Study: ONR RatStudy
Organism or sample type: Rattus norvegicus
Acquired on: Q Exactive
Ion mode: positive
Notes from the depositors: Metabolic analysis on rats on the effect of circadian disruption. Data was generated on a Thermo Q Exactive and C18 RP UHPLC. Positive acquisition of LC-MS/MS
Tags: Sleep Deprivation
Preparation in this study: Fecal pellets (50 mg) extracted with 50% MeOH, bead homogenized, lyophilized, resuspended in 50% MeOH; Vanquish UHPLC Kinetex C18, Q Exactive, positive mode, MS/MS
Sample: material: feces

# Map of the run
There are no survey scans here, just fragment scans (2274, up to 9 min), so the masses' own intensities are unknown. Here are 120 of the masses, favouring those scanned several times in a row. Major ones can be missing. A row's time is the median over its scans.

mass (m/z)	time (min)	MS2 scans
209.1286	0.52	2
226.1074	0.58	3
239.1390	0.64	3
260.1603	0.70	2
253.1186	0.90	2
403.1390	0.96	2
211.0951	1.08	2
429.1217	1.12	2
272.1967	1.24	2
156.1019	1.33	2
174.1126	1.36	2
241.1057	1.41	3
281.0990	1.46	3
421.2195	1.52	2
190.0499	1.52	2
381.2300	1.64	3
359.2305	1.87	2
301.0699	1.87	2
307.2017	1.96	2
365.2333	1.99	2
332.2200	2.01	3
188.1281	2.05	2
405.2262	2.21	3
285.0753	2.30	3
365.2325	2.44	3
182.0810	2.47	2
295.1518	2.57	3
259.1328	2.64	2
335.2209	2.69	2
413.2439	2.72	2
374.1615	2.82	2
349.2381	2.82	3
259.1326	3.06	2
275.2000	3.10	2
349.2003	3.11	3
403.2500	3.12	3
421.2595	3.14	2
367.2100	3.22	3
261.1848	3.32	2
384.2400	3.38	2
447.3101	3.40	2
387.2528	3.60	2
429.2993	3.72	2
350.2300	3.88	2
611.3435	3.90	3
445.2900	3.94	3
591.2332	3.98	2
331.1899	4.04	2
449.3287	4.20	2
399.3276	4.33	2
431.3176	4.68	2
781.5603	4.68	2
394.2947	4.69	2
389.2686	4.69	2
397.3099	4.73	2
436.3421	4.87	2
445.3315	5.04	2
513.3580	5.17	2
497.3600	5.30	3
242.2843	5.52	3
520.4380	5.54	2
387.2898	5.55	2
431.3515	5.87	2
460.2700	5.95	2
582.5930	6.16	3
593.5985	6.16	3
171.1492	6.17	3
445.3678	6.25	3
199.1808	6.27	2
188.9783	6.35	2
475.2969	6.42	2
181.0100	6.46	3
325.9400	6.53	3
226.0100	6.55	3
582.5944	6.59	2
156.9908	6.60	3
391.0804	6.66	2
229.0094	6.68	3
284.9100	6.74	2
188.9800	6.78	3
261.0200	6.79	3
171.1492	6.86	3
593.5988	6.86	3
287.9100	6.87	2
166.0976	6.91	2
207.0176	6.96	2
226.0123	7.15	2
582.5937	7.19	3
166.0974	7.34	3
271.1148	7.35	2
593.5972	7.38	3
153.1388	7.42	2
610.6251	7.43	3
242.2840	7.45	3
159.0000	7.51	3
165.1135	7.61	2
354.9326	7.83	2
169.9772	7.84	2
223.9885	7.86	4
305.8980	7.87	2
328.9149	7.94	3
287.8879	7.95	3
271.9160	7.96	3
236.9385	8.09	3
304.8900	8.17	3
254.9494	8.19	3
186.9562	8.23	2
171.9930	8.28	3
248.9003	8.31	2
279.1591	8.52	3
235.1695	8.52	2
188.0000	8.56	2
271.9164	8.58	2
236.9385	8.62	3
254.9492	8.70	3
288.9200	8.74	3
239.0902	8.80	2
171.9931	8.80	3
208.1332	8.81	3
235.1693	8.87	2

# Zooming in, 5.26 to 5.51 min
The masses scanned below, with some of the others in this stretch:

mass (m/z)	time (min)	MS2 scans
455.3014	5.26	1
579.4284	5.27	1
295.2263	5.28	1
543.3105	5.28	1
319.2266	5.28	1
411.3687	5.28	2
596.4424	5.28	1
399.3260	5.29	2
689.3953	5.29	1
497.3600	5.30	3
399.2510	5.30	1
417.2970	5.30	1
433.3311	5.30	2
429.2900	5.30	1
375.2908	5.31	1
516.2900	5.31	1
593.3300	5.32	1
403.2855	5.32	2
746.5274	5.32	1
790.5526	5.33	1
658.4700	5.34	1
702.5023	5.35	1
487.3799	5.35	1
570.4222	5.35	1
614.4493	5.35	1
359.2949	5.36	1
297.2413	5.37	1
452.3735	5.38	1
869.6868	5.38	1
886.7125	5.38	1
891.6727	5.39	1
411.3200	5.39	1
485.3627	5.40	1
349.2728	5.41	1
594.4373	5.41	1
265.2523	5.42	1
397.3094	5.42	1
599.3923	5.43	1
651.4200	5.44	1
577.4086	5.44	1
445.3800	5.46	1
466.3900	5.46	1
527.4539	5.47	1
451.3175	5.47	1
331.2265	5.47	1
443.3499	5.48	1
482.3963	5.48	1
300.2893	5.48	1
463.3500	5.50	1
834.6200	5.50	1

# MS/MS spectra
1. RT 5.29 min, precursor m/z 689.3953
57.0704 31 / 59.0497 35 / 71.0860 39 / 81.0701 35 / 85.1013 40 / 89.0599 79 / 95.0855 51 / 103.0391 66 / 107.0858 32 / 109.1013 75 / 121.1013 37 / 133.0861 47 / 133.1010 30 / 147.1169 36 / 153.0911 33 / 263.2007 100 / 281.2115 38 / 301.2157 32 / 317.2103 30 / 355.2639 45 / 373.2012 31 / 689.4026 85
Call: Tentative formulas, best first: C31H61O16+ 0.16. Low-mass fragments fit 147.1169 C11H15+, 109.1013 C8H13+, 107.0858 C8H11+, 103.0391 C4H7O3+, 95.0855 C7H11+, 89.0599 C4H9O2+, 85.1013 C6H13+, 81.0701 C6H9+, 71.0860 C5H11+, 59.0497 C3H7O+, 57.0704 C4H9+.

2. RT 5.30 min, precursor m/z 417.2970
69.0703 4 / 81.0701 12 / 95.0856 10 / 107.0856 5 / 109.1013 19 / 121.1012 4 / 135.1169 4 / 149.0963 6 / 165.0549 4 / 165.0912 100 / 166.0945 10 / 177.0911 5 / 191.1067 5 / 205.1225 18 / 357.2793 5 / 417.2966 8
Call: Likely formula C26H40O4 ([M+H]+, ion C26H41O4+). Confidence 0.74.
Fragment ions:
  417.2966 = C26H41O4+ precursor
  357.2793 = C24H37O2+ (C2H4O2 lost)
  205.1225 = C13H17O2+
  191.1067 = C12H15O2+
  177.0911 = C11H13O2+
  165.0912 = C10H13O2+
  165.0549 = C9H9O3+
  149.0963 = C10H13O+
  135.1169 = C10H15+
  109.1013 = C8H13+
  107.0856 = C8H11+
  95.0856 = C7H11+
  81.0701 = C6H9+
  69.0703 = C5H9+

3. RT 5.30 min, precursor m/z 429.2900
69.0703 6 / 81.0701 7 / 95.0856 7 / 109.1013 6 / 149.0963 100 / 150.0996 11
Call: Low-mass fragments fit 109.1013 C8H13+, 95.0856 C7H11+, 81.0701 C6H9+, 69.0703 C5H9+.

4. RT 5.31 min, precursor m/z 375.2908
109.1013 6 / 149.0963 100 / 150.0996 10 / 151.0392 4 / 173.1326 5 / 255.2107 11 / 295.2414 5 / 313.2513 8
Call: Likely formula C24H38O3 ([M+H]+, ion C24H39O3+). Confidence 0.72.
Fragment ions:
  313.2513 = C22H33O+ (C2H6O2 lost)
  295.2414 = C22H31+
  255.2107 = C19H27+
  173.1326 = C13H17+
  151.0392 = C8H7O3+
  149.0963 = C10H13O+
  109.1013 = C8H13+

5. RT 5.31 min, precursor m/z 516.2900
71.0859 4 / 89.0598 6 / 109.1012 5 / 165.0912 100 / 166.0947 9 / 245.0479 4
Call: Low-mass fragments fit 109.1012 C8H13+, 89.0598 C4H9O2+.

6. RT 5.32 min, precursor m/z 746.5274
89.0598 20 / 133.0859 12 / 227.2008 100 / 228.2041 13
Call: [M+NH4]+ of C36H72O14; probably CCCCCCCCCCCC(=O)OCCOCCOCCOCCOCCOCCOCCOCCOCCOCCOCCOCCO or a near isomer. Confidence 0.71.
Fragment ions:
  227.2008 = C14H27O2+
  89.0598 = C4H9O2+

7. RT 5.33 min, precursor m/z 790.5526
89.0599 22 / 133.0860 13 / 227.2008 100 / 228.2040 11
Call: [M+NH4]+ of C38H76O15; probably CCCCCCCCCCCC(=O)OCCOCCOCCOCCOCCOCCOCCOCCOCCOCCOCCOCCOCCO or a near isomer. Confidence 0.72. Class: Fatty Acyls.
Fragment ions:
  227.2008 = C14H27O2+
  89.0599 = C4H9O2+

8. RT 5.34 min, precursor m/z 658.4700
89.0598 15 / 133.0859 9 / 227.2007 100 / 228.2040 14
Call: [M+NH4]+ of C32H64O12; probably CCCCCCCCCCCC(=O)OCCOCCOCCOCCOCCOCCOCCOCCOCCOCCO or a near isomer. Confidence 0.75.
Fragment ions:
  227.2007 = C14H27O2+
  89.0598 = C4H9O2+

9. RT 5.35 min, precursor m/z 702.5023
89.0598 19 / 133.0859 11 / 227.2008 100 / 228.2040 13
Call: [M+NH4]+ of C34H68O13; probably CCCCCCCCCCCC(=O)OCCOCCOCCOCCOCCOCCOCCOCCOCCOCCOCCO or a near isomer. Confidence 0.73.
Fragment ions:
  227.2008 = C14H27O2+
  89.0598 = C4H9O2+

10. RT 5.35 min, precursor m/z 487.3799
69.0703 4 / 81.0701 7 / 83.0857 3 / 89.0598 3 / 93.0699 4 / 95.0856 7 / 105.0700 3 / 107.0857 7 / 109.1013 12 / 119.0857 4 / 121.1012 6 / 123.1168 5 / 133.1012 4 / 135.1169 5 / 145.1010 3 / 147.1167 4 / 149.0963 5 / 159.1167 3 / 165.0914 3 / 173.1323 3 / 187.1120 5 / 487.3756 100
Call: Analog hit: alisol A 24-acetate | CC(=O)OC(C(O)CC(C)C1=C2CC(O)C3C4(C)CCC(=O)C(C)(C)C4CCC3(C)C2(C)CC1)C(C)(C)O | [M+H-H2O]+ | delta -27.9949 | -CO. That gives C31H51O4+. The formula is firmer than the structure.
Fragment ions:
  487.3756 = C31H51O4+ precursor
  173.1323 = C13H17+
  159.1167 = C12H15+
  149.0963 = C10H13O+
  147.1167 = C11H15+
  145.1010 = C11H13+
  135.1169 = C10H15+
  123.1168 = C9H15+
  119.0857 = C9H11+
  109.1013 = C8H13+
  107.0857 = C8H11+
  105.0700 = C8H9+
  95.0856 = C7H11+
  93.0699 = C7H9+
  83.0857 = C6H11+
  81.0701 = C6H9+
  69.0703 = C5H9+

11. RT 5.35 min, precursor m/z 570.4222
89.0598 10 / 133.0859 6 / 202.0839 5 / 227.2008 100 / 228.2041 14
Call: [M+NH4]+ of C28H56O10; probably CCCCCCCCCCCC(=O)OCCOCCOCCOCCOCCOCCOCCOCCO or a near isomer. Confidence 0.76.
Fragment ions:
  227.2008 = C14H27O2+
  89.0598 = C4H9O2+

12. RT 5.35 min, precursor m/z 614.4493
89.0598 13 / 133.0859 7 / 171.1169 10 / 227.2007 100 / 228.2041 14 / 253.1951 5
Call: [M+NH4]+ of C30H60O11; a weak lead is CCCCCCCCCCCC(=O)OCCOCCOCCOCCOCCOCCOCCOCCOCCO or something close to it. Confidence 0.59.
Fragment ions:
  253.1951 = C19H25+
  227.2007 = C14H27O2+
  171.1169 = C13H15+
  89.0598 = C4H9O2+

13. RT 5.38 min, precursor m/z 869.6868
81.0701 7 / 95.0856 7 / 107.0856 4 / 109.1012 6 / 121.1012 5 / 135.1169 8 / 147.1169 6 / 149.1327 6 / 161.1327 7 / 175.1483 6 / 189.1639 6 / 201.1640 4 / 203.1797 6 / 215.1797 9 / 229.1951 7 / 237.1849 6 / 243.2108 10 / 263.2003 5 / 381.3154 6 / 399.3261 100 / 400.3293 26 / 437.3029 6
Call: Ion formula probably C54H93O8+. Confidence 0.86.
Fragment ions:
  437.3029 = C29H41O3+
  399.3261 = C27H43O2+
  381.3154 = C27H41O+
  263.2003 = C17H27O2+
  243.2108 = C18H27+
  237.1849 = C15H25O2+
  229.1951 = C17H25+
  215.1797 = C16H23+
  203.1797 = C15H23+
  201.1640 = C15H21+
  189.1639 = C14H21+
  175.1483 = C13H19+
  161.1327 = C12H17+
  149.1327 = C11H17+
  147.1169 = C11H15+
  135.1169 = C10H15+
  109.1012 = C8H13+
  107.0856 = C8H11+
  95.0856 = C7H11+
  81.0701 = C6H9+

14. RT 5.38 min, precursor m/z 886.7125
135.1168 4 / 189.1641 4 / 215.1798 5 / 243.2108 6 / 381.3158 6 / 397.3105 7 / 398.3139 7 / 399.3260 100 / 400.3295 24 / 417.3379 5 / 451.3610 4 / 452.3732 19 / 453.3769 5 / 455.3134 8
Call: Likely formula C27H46O4 ([2M+NH4]+, ion C54H96NO8+). Another ion of the same compound would help confirm this. Confidence 0.87.
Fragment ions:
  455.3134 = C29H43O4+
  452.3732 = C27H50NO4+
  451.3610 = C24H51O7+
  417.3379 = C27H45O3+
  399.3260 = C27H43O2+
  397.3105 = C27H41O2+
  381.3158 = C27H41O+
  243.2108 = C18H27+
  215.1798 = C16H23+
  189.1641 = C14H21+
  135.1168 = C10H15+

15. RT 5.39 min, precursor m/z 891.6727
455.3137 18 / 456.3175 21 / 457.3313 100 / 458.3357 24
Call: Comes out with scan 14, and together they fit one molecule, C27H46O4, as [2M+NH4]+ there and [2M+Na]+ here. The ion is then C54H92NaO8+.

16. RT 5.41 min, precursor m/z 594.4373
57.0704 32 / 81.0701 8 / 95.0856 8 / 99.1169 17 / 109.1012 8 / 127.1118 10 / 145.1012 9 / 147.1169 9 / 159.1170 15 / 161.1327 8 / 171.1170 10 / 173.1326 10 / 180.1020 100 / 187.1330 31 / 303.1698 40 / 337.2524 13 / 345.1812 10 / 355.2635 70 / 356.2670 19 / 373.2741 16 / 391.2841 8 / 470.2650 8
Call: Ion formula probably C34H60NO7+. Confidence 0.52.
Fragment ions:
  391.2841 = C24H39O4+
  373.2741 = C24H37O3+
  187.1330 = C10H19O3+
  180.1020 = C10H14NO2+
  173.1326 = C13H17+
  171.1170 = C13H15+
  161.1327 = C12H17+
  159.1170 = C12H15+
  147.1169 = C11H15+
  145.1012 = C11H13+
  127.1118 = C8H15O+
  109.1012 = C8H13+
  99.1169 = C7H15+
  95.0856 = C7H11+
  81.0701 = C6H9+
  57.0704 = C4H9+

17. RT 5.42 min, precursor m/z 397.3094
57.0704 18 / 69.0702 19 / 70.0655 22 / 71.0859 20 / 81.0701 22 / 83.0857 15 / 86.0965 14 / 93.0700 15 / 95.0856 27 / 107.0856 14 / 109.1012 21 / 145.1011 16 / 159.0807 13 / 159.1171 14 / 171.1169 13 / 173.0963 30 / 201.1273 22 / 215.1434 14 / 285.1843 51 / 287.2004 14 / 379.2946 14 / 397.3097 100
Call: Low-mass fragments fit 171.1169 C13H15+, 159.1171 C12H15+, 145.1011 C11H13+, 109.1012 C8H13+, 107.0856 C8H11+, 95.0856 C7H11+, 93.0700 C7H9+, 86.0965 C5H12N+, 83.0857 C6H11+, 81.0701 C6H9+, 71.0859 C5H11+, 70.0655 C4H8N+, 69.0702 C5H9+, 57.0704 C4H9+.

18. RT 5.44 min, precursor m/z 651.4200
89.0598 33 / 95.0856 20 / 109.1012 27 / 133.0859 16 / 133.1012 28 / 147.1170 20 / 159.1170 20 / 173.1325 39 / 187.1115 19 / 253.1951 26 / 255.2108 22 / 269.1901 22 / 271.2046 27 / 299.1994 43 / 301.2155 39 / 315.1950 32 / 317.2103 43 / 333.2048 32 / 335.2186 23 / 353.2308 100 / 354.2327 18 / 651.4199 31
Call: Low-mass fragments fit 173.1325 C13H17+, 159.1170 C12H15+, 147.1170 C11H15+, 109.1012 C8H13+, 95.0856 C7H11+, 89.0598 C4H9O2+.

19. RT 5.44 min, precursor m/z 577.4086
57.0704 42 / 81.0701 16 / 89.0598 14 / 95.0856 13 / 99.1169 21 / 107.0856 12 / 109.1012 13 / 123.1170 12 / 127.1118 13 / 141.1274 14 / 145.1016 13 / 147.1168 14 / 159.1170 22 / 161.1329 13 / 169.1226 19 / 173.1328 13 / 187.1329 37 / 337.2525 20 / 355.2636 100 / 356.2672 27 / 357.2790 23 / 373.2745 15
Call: Ion formula probably C34H57O7+. Confidence 0.56.
Fragment ions:
  373.2745 = C24H37O3+
  357.2790 = C24H37O2+
  355.2636 = C24H35O2+
  187.1329 = C10H19O3+
  173.1328 = C13H17+
  169.1226 = C10H17O2+
  161.1329 = C12H17+
  159.1170 = C12H15+
  147.1168 = C11H15+
  145.1016 = C11H13+
  141.1274 = C9H17O+
  127.1118 = C8H15O+
  123.1170 = C9H15+
  109.1012 = C8H13+
  107.0856 = C8H11+
  99.1169 = C7H15+
  95.0856 = C7H11+
  81.0701 = C6H9+
  57.0704 = C4H9+

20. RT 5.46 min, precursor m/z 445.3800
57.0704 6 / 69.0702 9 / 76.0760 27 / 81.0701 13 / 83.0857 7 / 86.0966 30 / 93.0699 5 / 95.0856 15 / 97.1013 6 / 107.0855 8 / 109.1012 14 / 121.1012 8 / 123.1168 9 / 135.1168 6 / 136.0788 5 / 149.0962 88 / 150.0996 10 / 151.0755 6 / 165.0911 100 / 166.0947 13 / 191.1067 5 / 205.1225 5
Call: Tentative formulas, best first: C28H49N2O2+ 0.15. Low-mass fragments fit 135.1168 C10H15+, 123.1168 C9H15+, 109.1012 C8H13+, 107.0855 C8H11+, 97.1013 C7H13+, 95.0856 C7H11+, 86.0966 C5H12N+, 83.0857 C6H11+, 81.0701 C6H9+, 76.0760 C3H10NO+, 69.0702 C5H9+, 57.0704 C4H9+.

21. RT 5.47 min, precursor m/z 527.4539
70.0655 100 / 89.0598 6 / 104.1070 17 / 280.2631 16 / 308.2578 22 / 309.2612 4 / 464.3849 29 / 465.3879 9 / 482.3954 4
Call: Low-mass fragments fit 104.1070 C5H14NO+, 89.0598 C4H9O2+, 70.0655 C4H8N+.

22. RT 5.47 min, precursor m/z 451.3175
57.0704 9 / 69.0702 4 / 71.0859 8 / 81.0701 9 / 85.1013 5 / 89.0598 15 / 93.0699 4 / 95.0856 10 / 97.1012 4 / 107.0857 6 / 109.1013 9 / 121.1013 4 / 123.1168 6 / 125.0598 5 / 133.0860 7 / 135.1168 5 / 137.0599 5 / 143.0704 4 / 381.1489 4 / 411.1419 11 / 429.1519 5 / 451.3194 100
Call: Likely formula C28H44O3 ([M+Na]+, ion C28H44NaO3+). Confidence 0.74.
Fragment ions:
  451.3194 = C28H44NaO3+ precursor
  143.0704 = C7H11O3+
  137.0599 = C8H9O2+
  135.1168 = C10H15+
  125.0598 = C7H9O2+
  123.1168 = C9H15+
  109.1013 = C8H13+
  107.0857 = C8H11+
  97.1012 = C7H13+
  95.0856 = C7H11+
  93.0699 = C7H9+
  85.1013 = C6H13+
  81.0701 = C6H9+
  71.0859 = C5H11+
  69.0702 = C5H9+
  57.0704 = C4H9+

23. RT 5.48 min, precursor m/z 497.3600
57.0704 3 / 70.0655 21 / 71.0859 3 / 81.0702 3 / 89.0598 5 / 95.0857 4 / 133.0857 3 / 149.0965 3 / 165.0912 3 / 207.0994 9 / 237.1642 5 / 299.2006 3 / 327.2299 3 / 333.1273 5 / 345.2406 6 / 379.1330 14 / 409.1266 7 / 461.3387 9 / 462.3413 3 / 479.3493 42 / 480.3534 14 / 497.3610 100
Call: Tentative formulas, best first: C27H49N2O6+ 0.35. Mass differences fit H2O to 479.3493, 2 H2O to 461.3387. Low-mass fragments fit 149.0965 C10H13O+, 95.0857 C7H11+, 89.0598 C4H9O2+, 81.0702 C6H9+, 71.0859 C5H11+, 70.0655 C4H8N+, 57.0704 C4H9+.

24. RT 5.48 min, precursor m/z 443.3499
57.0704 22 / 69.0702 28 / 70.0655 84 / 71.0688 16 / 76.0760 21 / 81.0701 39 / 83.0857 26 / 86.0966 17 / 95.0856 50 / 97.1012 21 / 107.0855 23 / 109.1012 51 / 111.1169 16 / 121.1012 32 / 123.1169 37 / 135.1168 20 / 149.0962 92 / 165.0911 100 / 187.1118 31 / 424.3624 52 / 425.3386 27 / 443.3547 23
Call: Tentative formulas, best first: C24H47N2O5+ 0.67. Top candidate: [M+H]+ of C24H46N2O5. If C24H47N2O5+: fragments: 425.3386 C24H45N2O4+, 187.1118 C13H15O+, 165.0911 C10H13O2+, 149.0962 C10H13O+, 135.1168 C10H15+, 123.1169 C9H15+, 111.1169 C8H15+, 109.1012 C8H13+, 107.0855 C8H11+, 97.1012 C7H13+, 95.0856 C7H11+, 86.0966 C5H12N+, 83.0857 C6H11+, 81.0701 C6H9+, 76.0760 C3H10NO+, 70.0655 C4H8N+, 69.0702 C5H9+, 57.0704 C4H9+. Mass differences fit H2O to 425.3386.

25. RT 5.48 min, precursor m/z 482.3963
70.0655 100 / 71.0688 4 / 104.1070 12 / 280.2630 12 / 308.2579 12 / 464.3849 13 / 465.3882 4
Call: Tentative formulas, best first: C27H52N3O4+ 0.76; C30H53NNaO2+ 0.10. Top candidate: [M+H]+ of C27H51N3O4. If C27H52N3O4+: assigned product ions: 464.3849 C27H50N3O3+, 308.2579 C19H34NO2+, 280.2630 C18H34NO+, 104.1070 C5H14NO+, 70.0655 C4H8N+. Mass differences fit H2O to 464.3849.

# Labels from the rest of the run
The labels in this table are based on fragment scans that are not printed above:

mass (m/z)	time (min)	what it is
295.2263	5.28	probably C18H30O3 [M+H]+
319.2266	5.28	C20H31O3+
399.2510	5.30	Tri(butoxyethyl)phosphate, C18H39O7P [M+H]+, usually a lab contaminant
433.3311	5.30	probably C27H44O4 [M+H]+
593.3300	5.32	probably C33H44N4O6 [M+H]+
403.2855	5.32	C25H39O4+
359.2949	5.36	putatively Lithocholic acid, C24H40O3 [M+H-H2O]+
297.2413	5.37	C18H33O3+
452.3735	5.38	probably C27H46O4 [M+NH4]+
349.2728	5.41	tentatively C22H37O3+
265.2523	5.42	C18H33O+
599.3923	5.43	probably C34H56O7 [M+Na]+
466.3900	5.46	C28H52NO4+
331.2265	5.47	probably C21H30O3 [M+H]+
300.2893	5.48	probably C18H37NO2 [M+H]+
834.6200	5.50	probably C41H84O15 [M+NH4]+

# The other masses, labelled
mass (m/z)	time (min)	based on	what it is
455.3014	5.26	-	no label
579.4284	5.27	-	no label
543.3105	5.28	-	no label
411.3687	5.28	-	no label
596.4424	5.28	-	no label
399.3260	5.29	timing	probably [M+H-2H2O]+ of the molecule that gives 452.3735 (C27H46O4)
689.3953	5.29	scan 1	no label
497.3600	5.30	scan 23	no label
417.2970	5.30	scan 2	probably C26H40O4 [M+H]+
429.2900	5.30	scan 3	no label
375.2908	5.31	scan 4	probably C24H38O3 [M+H]+
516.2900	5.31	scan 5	no label
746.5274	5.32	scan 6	likely CCCCCCCCCCCC(=O)OCCOCCOCCOCCOCCOCCOCCOCCOCCOCCOCCOCCO or an isomer, C36H72O14 [M+NH4]+, usually a lab contaminant
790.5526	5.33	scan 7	likely CCCCCCCCCCCC(=O)OCCOCCOCCOCCOCCOCCOCCOCCOCCOCCOCCOCCOCCO or an isomer, C38H76O15 [M+NH4]+, usually a lab contaminant
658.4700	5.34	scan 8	likely CCCCCCCCCCCC(=O)OCCOCCOCCOCCOCCOCCOCCOCCOCCOCCO or an isomer, C32H64O12 [M+NH4]+, usually a lab contaminant
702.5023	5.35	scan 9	likely CCCCCCCCCCCC(=O)OCCOCCOCCOCCOCCOCCOCCOCCOCCOCCOCCO or an isomer, C34H68O13 [M+NH4]+, usually a lab contaminant
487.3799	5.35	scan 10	C31H51O4+
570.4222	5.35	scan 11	likely CCCCCCCCCCCC(=O)OCCOCCOCCOCCOCCOCCOCCOCCO or an isomer, C28H56O10 [M+NH4]+, usually a lab contaminant
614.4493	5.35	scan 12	tentatively CCCCCCCCCCCC(=O)OCCOCCOCCOCCOCCOCCOCCOCCOCCO or an isomer, C30H60O11 [M+NH4]+, usually a lab contaminant
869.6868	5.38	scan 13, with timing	probably [2M+H]+ of the molecule that gives 452.3735 (C27H46O4)
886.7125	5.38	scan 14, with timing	probably [2M+NH4]+ of the molecule that gives 452.3735 (C27H46O4)
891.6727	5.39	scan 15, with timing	probably [2M+Na]+ of the molecule that gives 452.3735 (C27H46O4)
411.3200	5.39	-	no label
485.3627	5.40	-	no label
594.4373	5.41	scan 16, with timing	probably [M+NH4]+ of the molecule that gives 599.3923 (C34H56O7)
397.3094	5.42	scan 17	no label
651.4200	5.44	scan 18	no label
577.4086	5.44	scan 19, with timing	probably [M+H]+ of the molecule that gives 599.3923 (C34H56O7)
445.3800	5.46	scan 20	no label
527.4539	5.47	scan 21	no label
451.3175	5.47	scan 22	probably C28H44O3 [M+Na]+
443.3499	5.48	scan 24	no label
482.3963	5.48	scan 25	no label
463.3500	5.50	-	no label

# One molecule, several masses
- At 5.38 min, 5 masses probably come from one molecule, C27H46O4: 452.3735 [M+NH4]+, 399.3260 [M+H-2H2O]+, 869.6868 [2M+H]+, 891.6727 [2M+Na]+ and 886.7125 [2M+NH4]+.
- At 5.43 min, 3 masses probably come from one molecule, C34H56O7: 599.3923 [M+Na]+, 577.4086 [M+H]+ and 594.4373 [M+NH4]+.